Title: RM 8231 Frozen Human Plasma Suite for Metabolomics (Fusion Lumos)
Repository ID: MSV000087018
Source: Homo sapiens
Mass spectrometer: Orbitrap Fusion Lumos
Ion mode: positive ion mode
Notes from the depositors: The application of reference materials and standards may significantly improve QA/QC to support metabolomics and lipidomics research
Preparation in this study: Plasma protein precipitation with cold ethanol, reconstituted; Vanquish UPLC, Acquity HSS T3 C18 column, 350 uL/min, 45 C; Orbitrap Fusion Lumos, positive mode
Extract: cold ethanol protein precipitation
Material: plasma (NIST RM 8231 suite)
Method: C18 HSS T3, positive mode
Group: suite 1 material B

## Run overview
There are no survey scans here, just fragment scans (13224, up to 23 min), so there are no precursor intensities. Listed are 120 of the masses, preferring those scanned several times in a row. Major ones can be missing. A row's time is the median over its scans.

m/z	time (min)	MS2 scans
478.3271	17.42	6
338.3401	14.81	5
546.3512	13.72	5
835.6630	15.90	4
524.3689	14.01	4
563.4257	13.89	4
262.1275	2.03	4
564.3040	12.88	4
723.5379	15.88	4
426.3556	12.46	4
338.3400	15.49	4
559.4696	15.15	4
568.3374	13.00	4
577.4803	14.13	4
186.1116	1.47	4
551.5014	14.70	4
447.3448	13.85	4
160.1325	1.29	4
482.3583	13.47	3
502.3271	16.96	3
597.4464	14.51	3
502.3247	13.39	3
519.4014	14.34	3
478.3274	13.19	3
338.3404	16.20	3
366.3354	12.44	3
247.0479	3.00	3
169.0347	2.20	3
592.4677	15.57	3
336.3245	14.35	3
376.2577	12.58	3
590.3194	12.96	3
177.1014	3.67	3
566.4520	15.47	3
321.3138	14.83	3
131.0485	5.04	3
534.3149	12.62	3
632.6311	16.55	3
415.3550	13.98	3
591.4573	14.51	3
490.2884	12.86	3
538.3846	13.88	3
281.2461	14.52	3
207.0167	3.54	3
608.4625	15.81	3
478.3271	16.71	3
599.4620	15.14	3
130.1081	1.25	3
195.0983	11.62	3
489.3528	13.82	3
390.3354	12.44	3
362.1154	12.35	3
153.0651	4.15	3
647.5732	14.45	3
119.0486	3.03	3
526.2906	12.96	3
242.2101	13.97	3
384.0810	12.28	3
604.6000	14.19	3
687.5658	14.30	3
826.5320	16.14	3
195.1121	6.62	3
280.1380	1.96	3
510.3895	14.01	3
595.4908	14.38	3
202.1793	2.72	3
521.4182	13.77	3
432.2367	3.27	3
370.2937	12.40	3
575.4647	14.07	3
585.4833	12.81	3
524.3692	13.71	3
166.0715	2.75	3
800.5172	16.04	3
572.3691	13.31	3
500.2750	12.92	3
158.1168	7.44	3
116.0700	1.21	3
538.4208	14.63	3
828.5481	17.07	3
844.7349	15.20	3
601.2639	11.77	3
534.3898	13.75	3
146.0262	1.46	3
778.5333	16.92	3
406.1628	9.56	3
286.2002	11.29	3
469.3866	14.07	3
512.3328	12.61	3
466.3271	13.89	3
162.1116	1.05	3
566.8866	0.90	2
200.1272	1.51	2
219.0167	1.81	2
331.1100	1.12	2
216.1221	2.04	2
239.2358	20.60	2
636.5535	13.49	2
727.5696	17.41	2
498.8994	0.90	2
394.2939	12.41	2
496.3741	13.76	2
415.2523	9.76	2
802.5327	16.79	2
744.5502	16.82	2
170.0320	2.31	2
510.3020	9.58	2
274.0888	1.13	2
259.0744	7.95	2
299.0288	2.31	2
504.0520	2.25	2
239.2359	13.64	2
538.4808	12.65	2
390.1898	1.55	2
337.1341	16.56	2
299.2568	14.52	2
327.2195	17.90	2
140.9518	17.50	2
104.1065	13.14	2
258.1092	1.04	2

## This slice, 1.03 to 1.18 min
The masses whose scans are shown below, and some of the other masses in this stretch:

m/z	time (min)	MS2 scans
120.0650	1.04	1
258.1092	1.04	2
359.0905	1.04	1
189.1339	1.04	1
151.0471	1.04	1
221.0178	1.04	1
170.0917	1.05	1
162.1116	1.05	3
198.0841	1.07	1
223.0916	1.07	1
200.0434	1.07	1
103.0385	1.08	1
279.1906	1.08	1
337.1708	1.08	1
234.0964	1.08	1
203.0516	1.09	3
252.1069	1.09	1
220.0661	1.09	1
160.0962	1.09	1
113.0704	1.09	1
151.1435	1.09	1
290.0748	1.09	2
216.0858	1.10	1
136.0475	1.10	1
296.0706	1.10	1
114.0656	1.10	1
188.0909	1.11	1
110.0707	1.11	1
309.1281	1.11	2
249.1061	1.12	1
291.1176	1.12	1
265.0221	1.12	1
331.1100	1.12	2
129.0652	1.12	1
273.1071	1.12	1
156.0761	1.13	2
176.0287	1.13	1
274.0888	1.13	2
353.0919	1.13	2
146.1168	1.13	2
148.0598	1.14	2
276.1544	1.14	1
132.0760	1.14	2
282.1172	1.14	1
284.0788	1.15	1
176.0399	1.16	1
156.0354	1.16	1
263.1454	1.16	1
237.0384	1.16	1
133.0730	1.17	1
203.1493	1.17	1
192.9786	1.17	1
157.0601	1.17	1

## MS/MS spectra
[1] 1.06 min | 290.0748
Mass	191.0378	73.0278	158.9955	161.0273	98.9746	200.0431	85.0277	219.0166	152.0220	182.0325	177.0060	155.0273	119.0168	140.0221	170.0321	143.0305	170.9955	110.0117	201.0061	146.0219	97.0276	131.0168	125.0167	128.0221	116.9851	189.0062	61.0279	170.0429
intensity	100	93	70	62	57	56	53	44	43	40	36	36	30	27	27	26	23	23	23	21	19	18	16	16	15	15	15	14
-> Precursor loses C6H10O5 to 128.0221, C6H12O6 to 110.0117. Small ions: 97.0276 C5H5O2+, 85.0277 C4H5O2+, 73.0278 C3H5O2+, 61.0279 C2H5O2+.

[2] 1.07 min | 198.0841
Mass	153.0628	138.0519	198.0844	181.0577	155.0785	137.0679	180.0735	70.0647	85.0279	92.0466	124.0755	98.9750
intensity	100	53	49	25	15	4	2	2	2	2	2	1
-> Putatively Citrulline (C6H13N3O3, [M+Na]+): NC(=O)NCCCC(N)C(=O)O. Belongs to Organic acids and derivatives / Carboxylic acids and derivatives.
Annotated peaks: m/z 92.0466 C4H7NNa+ (loss of C2H6N2O3); m/z 137.0679 C5H10N2NaO+ (loss of CH3NO2); m/z 138.0519 C5H9NNaO2+ (loss of CH4N2O); m/z 153.0628 C5H10N2NaO2+ (loss of CH3NO); m/z 155.0785 C5H12N2NaO2+ (loss of HNCO); m/z 180.0735 C6H11N3NaO2+ (loss of H2O); m/z 181.0577 C6H10N2NaO3+ (loss of NH3); m/z 198.0844 precursor

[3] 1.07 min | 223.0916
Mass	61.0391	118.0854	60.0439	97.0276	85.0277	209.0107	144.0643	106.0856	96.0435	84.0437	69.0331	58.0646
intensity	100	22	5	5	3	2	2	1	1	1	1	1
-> Tentatively NC(=O)NC1OC(CO)C(O)C(O)C1O (C7H14N2O6, [M+H]+). Estimated probability 0.68. Likely class: Organooxygen compounds.
Ranked candidates for C7H14N2O6 [M+H]+: NC(=O)NC1OC(CO)C(O)C(O)C1O: 0.68; N=C(N)OC1OC(CO)C(O)C(O)C1O (in silico): 0.03; not listed: 0.29
Annotated peaks: m/z 60.0439 C2H6NO+ (loss of C5H9NO5); m/z 97.0276 C5H5O2+; m/z 118.0854 C5H12NO2+ (loss of C2H3NO4)

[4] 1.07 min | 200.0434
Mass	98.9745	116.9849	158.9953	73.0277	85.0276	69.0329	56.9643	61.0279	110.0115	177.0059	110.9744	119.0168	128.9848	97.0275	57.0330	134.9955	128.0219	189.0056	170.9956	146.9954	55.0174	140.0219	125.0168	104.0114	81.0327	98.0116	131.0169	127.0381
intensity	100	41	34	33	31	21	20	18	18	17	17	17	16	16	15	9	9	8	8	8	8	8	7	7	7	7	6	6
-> Likely calcium adduct ion: CaC4H13N2O3Na+. Estimated probability 0.63.

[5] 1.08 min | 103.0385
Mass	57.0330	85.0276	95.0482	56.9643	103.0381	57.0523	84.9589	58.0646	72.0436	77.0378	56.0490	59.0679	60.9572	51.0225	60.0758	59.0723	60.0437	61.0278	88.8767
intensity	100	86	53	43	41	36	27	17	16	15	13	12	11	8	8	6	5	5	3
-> Ion formula C4H7O3+; adduct and structure open. Possibly formed in the source.

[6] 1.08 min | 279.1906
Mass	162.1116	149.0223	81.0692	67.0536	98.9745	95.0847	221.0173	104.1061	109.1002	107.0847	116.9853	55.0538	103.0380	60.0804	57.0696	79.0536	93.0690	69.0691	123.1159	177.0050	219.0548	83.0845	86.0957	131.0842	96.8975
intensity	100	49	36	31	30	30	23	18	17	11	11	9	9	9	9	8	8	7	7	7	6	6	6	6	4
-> Small ions: 162.1116 C7H16NO3+, 123.1159 C9H15+, 109.1002 C8H13+, 104.1061 C5H14NO+, 103.0380 C4H7O3+, 95.0847 C7H11+, 86.0957 C5H12N+, 83.0845 C6H11+, 81.0692 C6H9+, 79.0536 C6H7+, 69.0691 C5H9+, 67.0536 C5H7+, 60.0804 C3H10N+, 57.0696 C4H9+, 55.0538 C4H7+. Possible markers: 104.1061 (choline).

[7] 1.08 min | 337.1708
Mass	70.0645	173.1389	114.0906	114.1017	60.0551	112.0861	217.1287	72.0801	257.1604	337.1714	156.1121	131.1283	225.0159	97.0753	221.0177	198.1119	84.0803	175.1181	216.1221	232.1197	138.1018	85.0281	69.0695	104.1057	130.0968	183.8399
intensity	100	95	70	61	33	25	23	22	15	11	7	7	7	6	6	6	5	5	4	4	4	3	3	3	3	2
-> Best ion formula, uncertain: C12H25N4O7+. Estimated probability 0.64.
Annotated peaks: m/z 70.0645 C4H8N+; m/z 72.0801 C4H10N+; m/z 84.0803 C5H10N+; m/z 97.0753 C5H9N2+; m/z 112.0861 C5H10N3+; m/z 114.0906 C6H12NO+; m/z 114.1017 C5H12N3+; m/z 131.1283 C5H15N4+; m/z 156.1121 C7H14N3O+ (loss of C5H11NO6); m/z 173.1389 C7H17N4O+ (loss of C5H8O6); m/z 175.1181 C6H15N4O2+ (loss of C6H10O5); m/z 216.1221 C10H18NO4+ (loss of C2H7N3O3); m/z 217.1287 C8H17N4O3+ (loss of C4H8O4); m/z 337.1714 precursor

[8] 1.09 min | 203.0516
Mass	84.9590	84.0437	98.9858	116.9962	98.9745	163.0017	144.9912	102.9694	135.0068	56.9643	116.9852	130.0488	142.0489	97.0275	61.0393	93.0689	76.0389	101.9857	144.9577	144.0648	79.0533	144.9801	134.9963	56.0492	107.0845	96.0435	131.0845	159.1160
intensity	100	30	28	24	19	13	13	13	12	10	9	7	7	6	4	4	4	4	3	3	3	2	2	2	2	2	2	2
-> Likely calcium adduct ion: CaC6H15N2OS+. Estimated probability 0.66.

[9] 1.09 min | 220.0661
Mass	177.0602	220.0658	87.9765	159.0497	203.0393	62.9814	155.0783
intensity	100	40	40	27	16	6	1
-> Elutes with scan 2, and the two masses fit one molecule, C6H13N3O3, as [M+Na]+ there and [M+2Na-H]+ here. From this scan alone: Precursor loses NH3 to 203.0393, HNCO to 177.0602.

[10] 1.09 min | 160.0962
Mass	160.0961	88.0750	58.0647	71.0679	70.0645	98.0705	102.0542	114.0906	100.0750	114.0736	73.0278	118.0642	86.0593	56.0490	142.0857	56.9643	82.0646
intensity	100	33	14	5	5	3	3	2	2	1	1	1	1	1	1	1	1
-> Tentatively Betonicine, C[N+]1(C)CC(O)CC1C(=O)[O-] (C7H13NO3, [M+H]+). Estimated probability 0.68.
Ranked candidates for C7H13NO3 [M+H]+: Betonicine, C[N+]1(C)CC(O)CC1C(=O)[O-]: 0.68; not listed: 0.32
Annotated peaks: m/z 58.0647 C3H8N+ (loss of C4H6O3); m/z 70.0645 C4H8N+ (loss of C3H6O3); m/z 88.0750 C4H10NO+ (loss of C3H4O2); m/z 100.0750 C5H10NO+ (loss of C2H4O2); m/z 102.0542 C4H8NO2+ (loss of C3H6O); m/z 114.0906 C6H12NO+ (loss of CH2O2); m/z 160.0961 precursor

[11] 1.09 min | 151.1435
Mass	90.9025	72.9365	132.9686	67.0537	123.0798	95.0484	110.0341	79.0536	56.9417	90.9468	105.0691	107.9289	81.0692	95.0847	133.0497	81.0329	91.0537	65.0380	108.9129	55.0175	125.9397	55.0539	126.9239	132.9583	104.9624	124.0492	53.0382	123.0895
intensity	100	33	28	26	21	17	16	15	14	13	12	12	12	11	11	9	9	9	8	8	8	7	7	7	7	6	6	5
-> Ion formula C6H19N2O2+; adduct and structure open. This scan alone may not settle the call. Much of the strong signal is not assigned to this ion.

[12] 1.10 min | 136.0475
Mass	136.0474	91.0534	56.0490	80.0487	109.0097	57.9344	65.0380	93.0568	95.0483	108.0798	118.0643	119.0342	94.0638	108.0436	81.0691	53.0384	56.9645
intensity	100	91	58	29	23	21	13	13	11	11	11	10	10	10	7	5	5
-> Best ion formula, uncertain: C4H7N3NaO+. Another ion of the same compound would help confirm this.

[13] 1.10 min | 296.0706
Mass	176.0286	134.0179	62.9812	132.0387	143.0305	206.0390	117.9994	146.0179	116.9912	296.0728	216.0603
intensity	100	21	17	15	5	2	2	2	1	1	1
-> Precursor loses C6H10O5 to 134.0179. Tentative formulas, best first: C10H19NO5PS+ 0.17.

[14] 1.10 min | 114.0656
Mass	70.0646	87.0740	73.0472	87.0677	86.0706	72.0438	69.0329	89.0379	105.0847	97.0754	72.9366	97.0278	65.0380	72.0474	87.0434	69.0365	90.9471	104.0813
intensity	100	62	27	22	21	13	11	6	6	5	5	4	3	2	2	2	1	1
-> Ion formula C4H8N3O+; adduct and structure open. This scan alone may not settle the call.

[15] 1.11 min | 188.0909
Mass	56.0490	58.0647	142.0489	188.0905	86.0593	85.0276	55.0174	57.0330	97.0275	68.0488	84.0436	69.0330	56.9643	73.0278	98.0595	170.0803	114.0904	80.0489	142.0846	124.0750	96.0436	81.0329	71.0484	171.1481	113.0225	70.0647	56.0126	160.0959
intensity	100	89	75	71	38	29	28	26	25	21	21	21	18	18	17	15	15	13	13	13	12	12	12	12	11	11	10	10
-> Ion formula C8H14NO4+; adduct and structure open. Estimated probability 1.00.
Annotated peaks: m/z 55.0174 C3H3O+ (loss of C5H11NO3); m/z 56.0126 C2H2NO+ (loss of C6H12O3); m/z 56.0490 C3H6N+ (loss of C5H8O4); m/z 57.0330 C3H5O+ (loss of C5H9NO3); m/z 58.0647 C3H8N+ (loss of C5H6O4); m/z 68.0488 C4H6N+ (loss of C4H8O4); m/z 69.0330 C4H5O+ (loss of C4H9NO3); m/z 70.0647 C4H8N+ (loss of C4H6O4); m/z 71.0484 C4H7O+ (loss of C4H7NO3); m/z 73.0278 C3H5O2+ (loss of C5H9NO2); m/z 80.0489 C5H6N+ (loss of C3H8O4); m/z 81.0329 C5H5O+ (loss of C3H9NO3); m/z 84.0436 C4H6NO+ (loss of C4H8O3); m/z 85.0276 C4H5O2+ (loss of C4H9NO2); m/z 86.0593 C4H8NO+ (loss of C4H6O3); m/z 96.0436 C5H6NO+ (loss of C3H8O3); m/z 97.0275 C5H5O2+ (loss of C3H9NO2); m/z 98.0595 C5H8NO+ (loss of C3H6O3); m/z 113.0225 C5H5O3+ (loss of C3H9NO); m/z 114.0904 C6H12NO+ (loss of C2H2O3); m/z 124.0750 C7H10NO+ (loss of CH2O2 + H2O); m/z 142.0489 C6H8NO3+ (loss of C2H6O); m/z 142.0846 C7H12NO2+ (loss of CH2O2); m/z 160.0959 C7H14NO3+ (loss of CO); m/z 170.0803 C8H12NO3+ (loss of H2O); m/z 188.0905 precursor

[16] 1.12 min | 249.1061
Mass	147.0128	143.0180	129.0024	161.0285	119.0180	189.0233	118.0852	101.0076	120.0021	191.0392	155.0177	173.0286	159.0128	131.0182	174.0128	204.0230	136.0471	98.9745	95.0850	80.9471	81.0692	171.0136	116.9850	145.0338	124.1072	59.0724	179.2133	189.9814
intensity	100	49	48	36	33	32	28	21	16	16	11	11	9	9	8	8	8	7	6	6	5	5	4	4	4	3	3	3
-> Small ions: 118.0852 C5H12NO2+, 95.0850 C7H11+, 81.0692 C6H9+.

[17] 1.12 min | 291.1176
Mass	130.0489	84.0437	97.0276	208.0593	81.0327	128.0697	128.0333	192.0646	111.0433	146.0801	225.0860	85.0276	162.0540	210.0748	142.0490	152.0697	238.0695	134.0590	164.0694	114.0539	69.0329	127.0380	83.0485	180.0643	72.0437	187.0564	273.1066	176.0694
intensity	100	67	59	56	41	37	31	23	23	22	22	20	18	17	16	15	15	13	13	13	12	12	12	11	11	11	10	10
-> C11H19N2O7+; most likely C11H18N2O7 as [M+H]+. No structure assigned. Estimated probability 0.71. Likely class: Carboxylic acids and derivatives.
Ranked candidates: Chrysopine, NC(=O)CCC1NCC2(OCC(O)C(O)C2O)OC1=O as [M+H]+: 0.23; NC(=O)CCC(NCC(=O)C(O)C(O)C(O)CO)C(=O)O as [M+H-H2O]+: 0.22; not listed: 0.55
Annotated peaks: m/z 69.0329 C4H5O+; m/z 72.0437 C3H6NO+; m/z 81.0327 C5H5O+; m/z 83.0485 C5H7O+; m/z 84.0437 C4H6NO+; m/z 85.0276 C4H5O2+; m/z 97.0276 C5H5O2+ (loss of C6H14N2O5); m/z 111.0433 C6H7O2+ (loss of C5H12N2O5); m/z 114.0539 C5H8NO2+ (loss of C6H11NO5); m/z 127.0380 C6H7O3+ (loss of C5H12N2O4); m/z 128.0333 C5H6NO3+ (loss of C6H13NO4); m/z 128.0697 C6H10NO2+ (loss of C5H9NO5); m/z 130.0489 C5H8NO3+ (loss of C6H11NO4); m/z 134.0590 C8H8NO+; m/z 142.0490 C6H8NO3+ (loss of C5H11NO4); m/z 146.0801 C6H12NO3+ (loss of C5H7NO4); m/z 152.0697 C8H10NO2+ (loss of C3H9NO5); m/z 162.0540 C9H8NO2+; m/z 164.0694 C9H10NO2+; m/z 176.0694 C10H10NO2+; m/z 180.0643 C9H10NO3+; m/z 192.0646 C10H10NO3+; m/z 208.0593 C10H10NO4+; m/z 210.0748 C10H12NO4+; m/z 225.0860 C10H13N2O4+; m/z 238.0695 C11H12NO5+ (loss of 2 H2O + NH3); m/z 273.1066 C11H17N2O6+ (loss of H2O)

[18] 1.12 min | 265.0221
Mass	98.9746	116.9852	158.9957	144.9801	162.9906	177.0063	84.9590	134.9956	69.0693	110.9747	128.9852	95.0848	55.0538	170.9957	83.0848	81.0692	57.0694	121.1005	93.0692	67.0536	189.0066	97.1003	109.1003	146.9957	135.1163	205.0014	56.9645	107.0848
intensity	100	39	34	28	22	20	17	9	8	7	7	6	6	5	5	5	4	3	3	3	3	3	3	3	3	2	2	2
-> Likely calcium adduct ion: CaC7H13O8+. This scan alone may not settle the call. Estimated probability 0.90.

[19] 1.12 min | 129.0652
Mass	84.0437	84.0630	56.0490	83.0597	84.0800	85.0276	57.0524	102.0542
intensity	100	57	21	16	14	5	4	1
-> Ion formula C5H9N2O2+; adduct and structure open. Estimated probability 1.00. Likely class: Carboxylic acids and derivatives.
Annotated peaks: m/z 56.0490 C3H6N+ (loss of C2H3NO2); m/z 83.0597 C4H7N2+ (loss of CH2O2); m/z 84.0437 C4H6NO+ (loss of CH3NO); m/z 85.0276 C4H5O2+ (loss of CH4N2)

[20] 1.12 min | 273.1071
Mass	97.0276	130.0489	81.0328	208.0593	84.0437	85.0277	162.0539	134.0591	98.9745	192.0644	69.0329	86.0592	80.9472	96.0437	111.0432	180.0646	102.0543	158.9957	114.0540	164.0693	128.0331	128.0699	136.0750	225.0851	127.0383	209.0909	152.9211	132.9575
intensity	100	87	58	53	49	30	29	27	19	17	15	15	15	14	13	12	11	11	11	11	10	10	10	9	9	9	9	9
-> Comes out with scan 17, and together they fit one molecule, C11H18N2O7, as [M+H]+ there and [M+H-H2O]+ here. The ion is then C11H17N2O6+.
Annotated peaks: m/z 69.0329 C4H5O+; m/z 81.0328 C5H5O+ (loss of C6H12N2O5); m/z 84.0437 C4H6NO+ (loss of C7H11NO5); m/z 85.0277 C4H5O2+ (loss of C7H12N2O4); m/z 86.0592 C4H8NO+ (loss of C7H9NO5); m/z 96.0437 C5H6NO+ (loss of C6H11NO5); m/z 97.0276 C5H5O2+ (loss of C6H12N2O4); m/z 102.0543 C4H8NO2+ (loss of C7H9NO4); m/z 111.0432 C6H7O2+ (loss of C5H10N2O4); m/z 114.0540 C5H8NO2+ (loss of C6H9NO4); m/z 127.0383 C6H7O3+ (loss of C5H10N2O3); m/z 128.0331 C5H6NO3+ (loss of C6H11NO3); m/z 128.0699 C6H10NO2+ (loss of C5H7NO4); m/z 130.0489 C5H8NO3+ (loss of C6H9NO3); m/z 134.0591 C8H8NO+ (loss of C3H9NO5); m/z 136.0750 C8H10NO+ (loss of C3H7NO5); m/z 162.0539 C9H8NO2+; m/z 164.0693 C9H10NO2+ (loss of C2H7NO4); m/z 180.0646 C9H10NO3+ (loss of C2H7NO3); m/z 192.0644 C10H10NO3+; m/z 208.0593 C10H10NO4+; m/z 209.0909 C10H13N2O3+ (loss of CH2O2 + H2O); m/z 225.0851 C10H13N2O4+ (loss of CH4O2)

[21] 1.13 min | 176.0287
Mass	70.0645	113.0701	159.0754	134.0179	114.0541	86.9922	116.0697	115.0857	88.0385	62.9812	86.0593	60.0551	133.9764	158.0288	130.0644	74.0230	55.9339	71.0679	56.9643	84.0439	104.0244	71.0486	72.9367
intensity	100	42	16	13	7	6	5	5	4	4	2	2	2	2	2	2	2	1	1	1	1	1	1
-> Precursor loses C2H2O to 134.0179.

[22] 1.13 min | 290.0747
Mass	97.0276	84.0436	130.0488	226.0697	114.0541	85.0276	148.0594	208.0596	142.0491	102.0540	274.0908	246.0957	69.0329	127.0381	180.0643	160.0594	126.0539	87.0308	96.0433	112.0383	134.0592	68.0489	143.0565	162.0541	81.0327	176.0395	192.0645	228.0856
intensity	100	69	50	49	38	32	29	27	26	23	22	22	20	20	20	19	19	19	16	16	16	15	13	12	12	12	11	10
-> Small ions: 160.0594 C6H10NO4+, 148.0594 C5H10NO4+, 142.0491 C6H8NO3+, 130.0488 C5H8NO3+, 127.0381 C6H7O3+, 126.0539 C6H8NO2+, 114.0541 C5H8NO2+, 112.0383 C5H6NO2+, 102.0540 C4H8NO2+, 97.0276 C5H5O2+, 96.0433 C5H6NO+, 85.0276 C4H5O2+, 84.0436 C4H6NO+, 81.0327 C5H5O+, 69.0329 C4H5O+, 68.0489 C4H6N+. Possible markers: 84.0436 (glutamate or glutamine fragment).

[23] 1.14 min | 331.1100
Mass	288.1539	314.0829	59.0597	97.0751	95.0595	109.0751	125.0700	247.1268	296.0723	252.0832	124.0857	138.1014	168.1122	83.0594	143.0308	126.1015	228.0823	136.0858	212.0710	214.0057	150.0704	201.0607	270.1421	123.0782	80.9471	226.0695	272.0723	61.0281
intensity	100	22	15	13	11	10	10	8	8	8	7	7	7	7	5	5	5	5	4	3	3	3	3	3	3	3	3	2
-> C11H20N2NaO8+; most likely C11H20N2O8 as [M+Na]+. No structure assigned. Much of the strong signal is not assigned to this ion.

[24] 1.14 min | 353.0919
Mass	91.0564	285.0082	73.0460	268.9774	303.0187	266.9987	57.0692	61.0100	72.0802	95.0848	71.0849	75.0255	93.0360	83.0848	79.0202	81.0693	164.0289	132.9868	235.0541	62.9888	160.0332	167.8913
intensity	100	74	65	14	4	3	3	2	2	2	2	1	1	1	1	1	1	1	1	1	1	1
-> Appears at about the same time as scan 23, and the two masses fit one molecule, C11H20N2O8, as [M+Na]+ there and [M+2Na-H]+ here. Without that clue: Reads as siloxane background ion. Estimated probability 0.95.

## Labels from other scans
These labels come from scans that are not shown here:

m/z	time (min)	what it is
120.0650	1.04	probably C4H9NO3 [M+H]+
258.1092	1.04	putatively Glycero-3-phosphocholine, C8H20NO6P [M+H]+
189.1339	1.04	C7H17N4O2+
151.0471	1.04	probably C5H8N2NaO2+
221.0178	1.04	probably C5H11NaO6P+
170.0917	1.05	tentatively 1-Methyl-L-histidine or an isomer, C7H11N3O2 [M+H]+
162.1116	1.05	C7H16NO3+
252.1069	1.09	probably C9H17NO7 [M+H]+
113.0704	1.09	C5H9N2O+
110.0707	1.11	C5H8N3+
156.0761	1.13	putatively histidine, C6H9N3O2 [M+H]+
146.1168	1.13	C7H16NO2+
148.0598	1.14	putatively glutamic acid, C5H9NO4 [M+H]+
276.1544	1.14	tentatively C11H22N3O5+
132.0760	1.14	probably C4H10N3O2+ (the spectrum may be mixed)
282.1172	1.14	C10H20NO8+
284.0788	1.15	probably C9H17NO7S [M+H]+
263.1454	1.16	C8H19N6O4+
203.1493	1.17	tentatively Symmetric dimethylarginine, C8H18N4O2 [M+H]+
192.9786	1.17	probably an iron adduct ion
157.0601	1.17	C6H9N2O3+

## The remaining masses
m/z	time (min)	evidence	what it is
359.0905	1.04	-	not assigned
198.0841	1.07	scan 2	putatively Citrulline, C6H13N3O3 [M+Na]+
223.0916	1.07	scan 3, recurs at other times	tentatively NC(=O)NC1OC(CO)C(O)C(O)C1O, C7H14N2O6 [M+H]+ (perhaps background, or a peak's tail)
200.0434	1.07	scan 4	probably a calcium adduct ion
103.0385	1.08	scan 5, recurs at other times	probably C4H7O3+ (perhaps background, or a peak's tail)
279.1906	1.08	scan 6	not assigned
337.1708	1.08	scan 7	tentatively C12H25N4O7+
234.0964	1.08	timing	probably [M+H-H2O]+ of the molecule that gives 252.1069 (C9H17NO7)
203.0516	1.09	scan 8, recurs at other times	probably a calcium adduct ion (perhaps background, or a peak's tail)
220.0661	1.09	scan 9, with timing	probably [M+2Na-H]+ of the molecule that gives 198.0841 (putatively Citrulline)
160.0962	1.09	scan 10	tentatively Betonicine, C7H13NO3 [M+H]+
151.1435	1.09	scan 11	probably C6H19N2O2+ (the spectrum may be mixed)
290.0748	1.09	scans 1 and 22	not assigned
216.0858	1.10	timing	probably [M+H-2H2O]+ of the molecule that gives 252.1069 (C9H17NO7)
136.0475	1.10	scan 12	tentatively C4H7N3NaO+
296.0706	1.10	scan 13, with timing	probably [M+2Na-H]+ of the molecule that gives 252.1069 (C9H17NO7)
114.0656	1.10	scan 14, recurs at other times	probably C4H8N3O+ (perhaps background, or a peak's tail)
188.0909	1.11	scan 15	C8H14NO4+
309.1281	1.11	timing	probably [M+H]+ of the molecule that gives 331.1100 (C11H20N2O8)
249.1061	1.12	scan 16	not assigned
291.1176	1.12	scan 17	probably C11H18N2O7 [M+H]+
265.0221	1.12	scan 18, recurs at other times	probably a calcium adduct ion (perhaps background, or a peak's tail)
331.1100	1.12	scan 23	probably C11H20N2O8 [M+Na]+ (the spectrum may be mixed)
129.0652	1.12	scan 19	C5H9N2O2+
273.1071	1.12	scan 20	C11H17N2O6+
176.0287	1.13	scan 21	not assigned
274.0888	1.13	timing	probably [M+Na]+ of the molecule that gives 252.1069 (C9H17NO7)
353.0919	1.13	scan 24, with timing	probably [M+2Na-H]+ of the molecule that gives 331.1100 (C11H20N2O8)
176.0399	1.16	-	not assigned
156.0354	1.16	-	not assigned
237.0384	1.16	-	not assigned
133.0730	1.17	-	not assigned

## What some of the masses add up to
- At 1.07 min, 2 masses probably come from one molecule, putatively Citrulline (C6H13N3O3): 198.0841 [M+Na]+ and 220.0661 [M+2Na-H]+.
- At 1.09 min, 5 masses probably come from one molecule, C9H17NO7: 252.1069 [M+H]+, 274.0888 [M+Na]+, 234.0964 [M+H-H2O]+, 216.0858 [M+H-2H2O]+ and 296.0706 [M+2Na-H]+.
- At 1.12 min, 3 masses probably come from one molecule, C11H20N2O8: 331.1100 [M+Na]+, 309.1281 [M+H]+ and 353.0919 [M+2Na-H]+.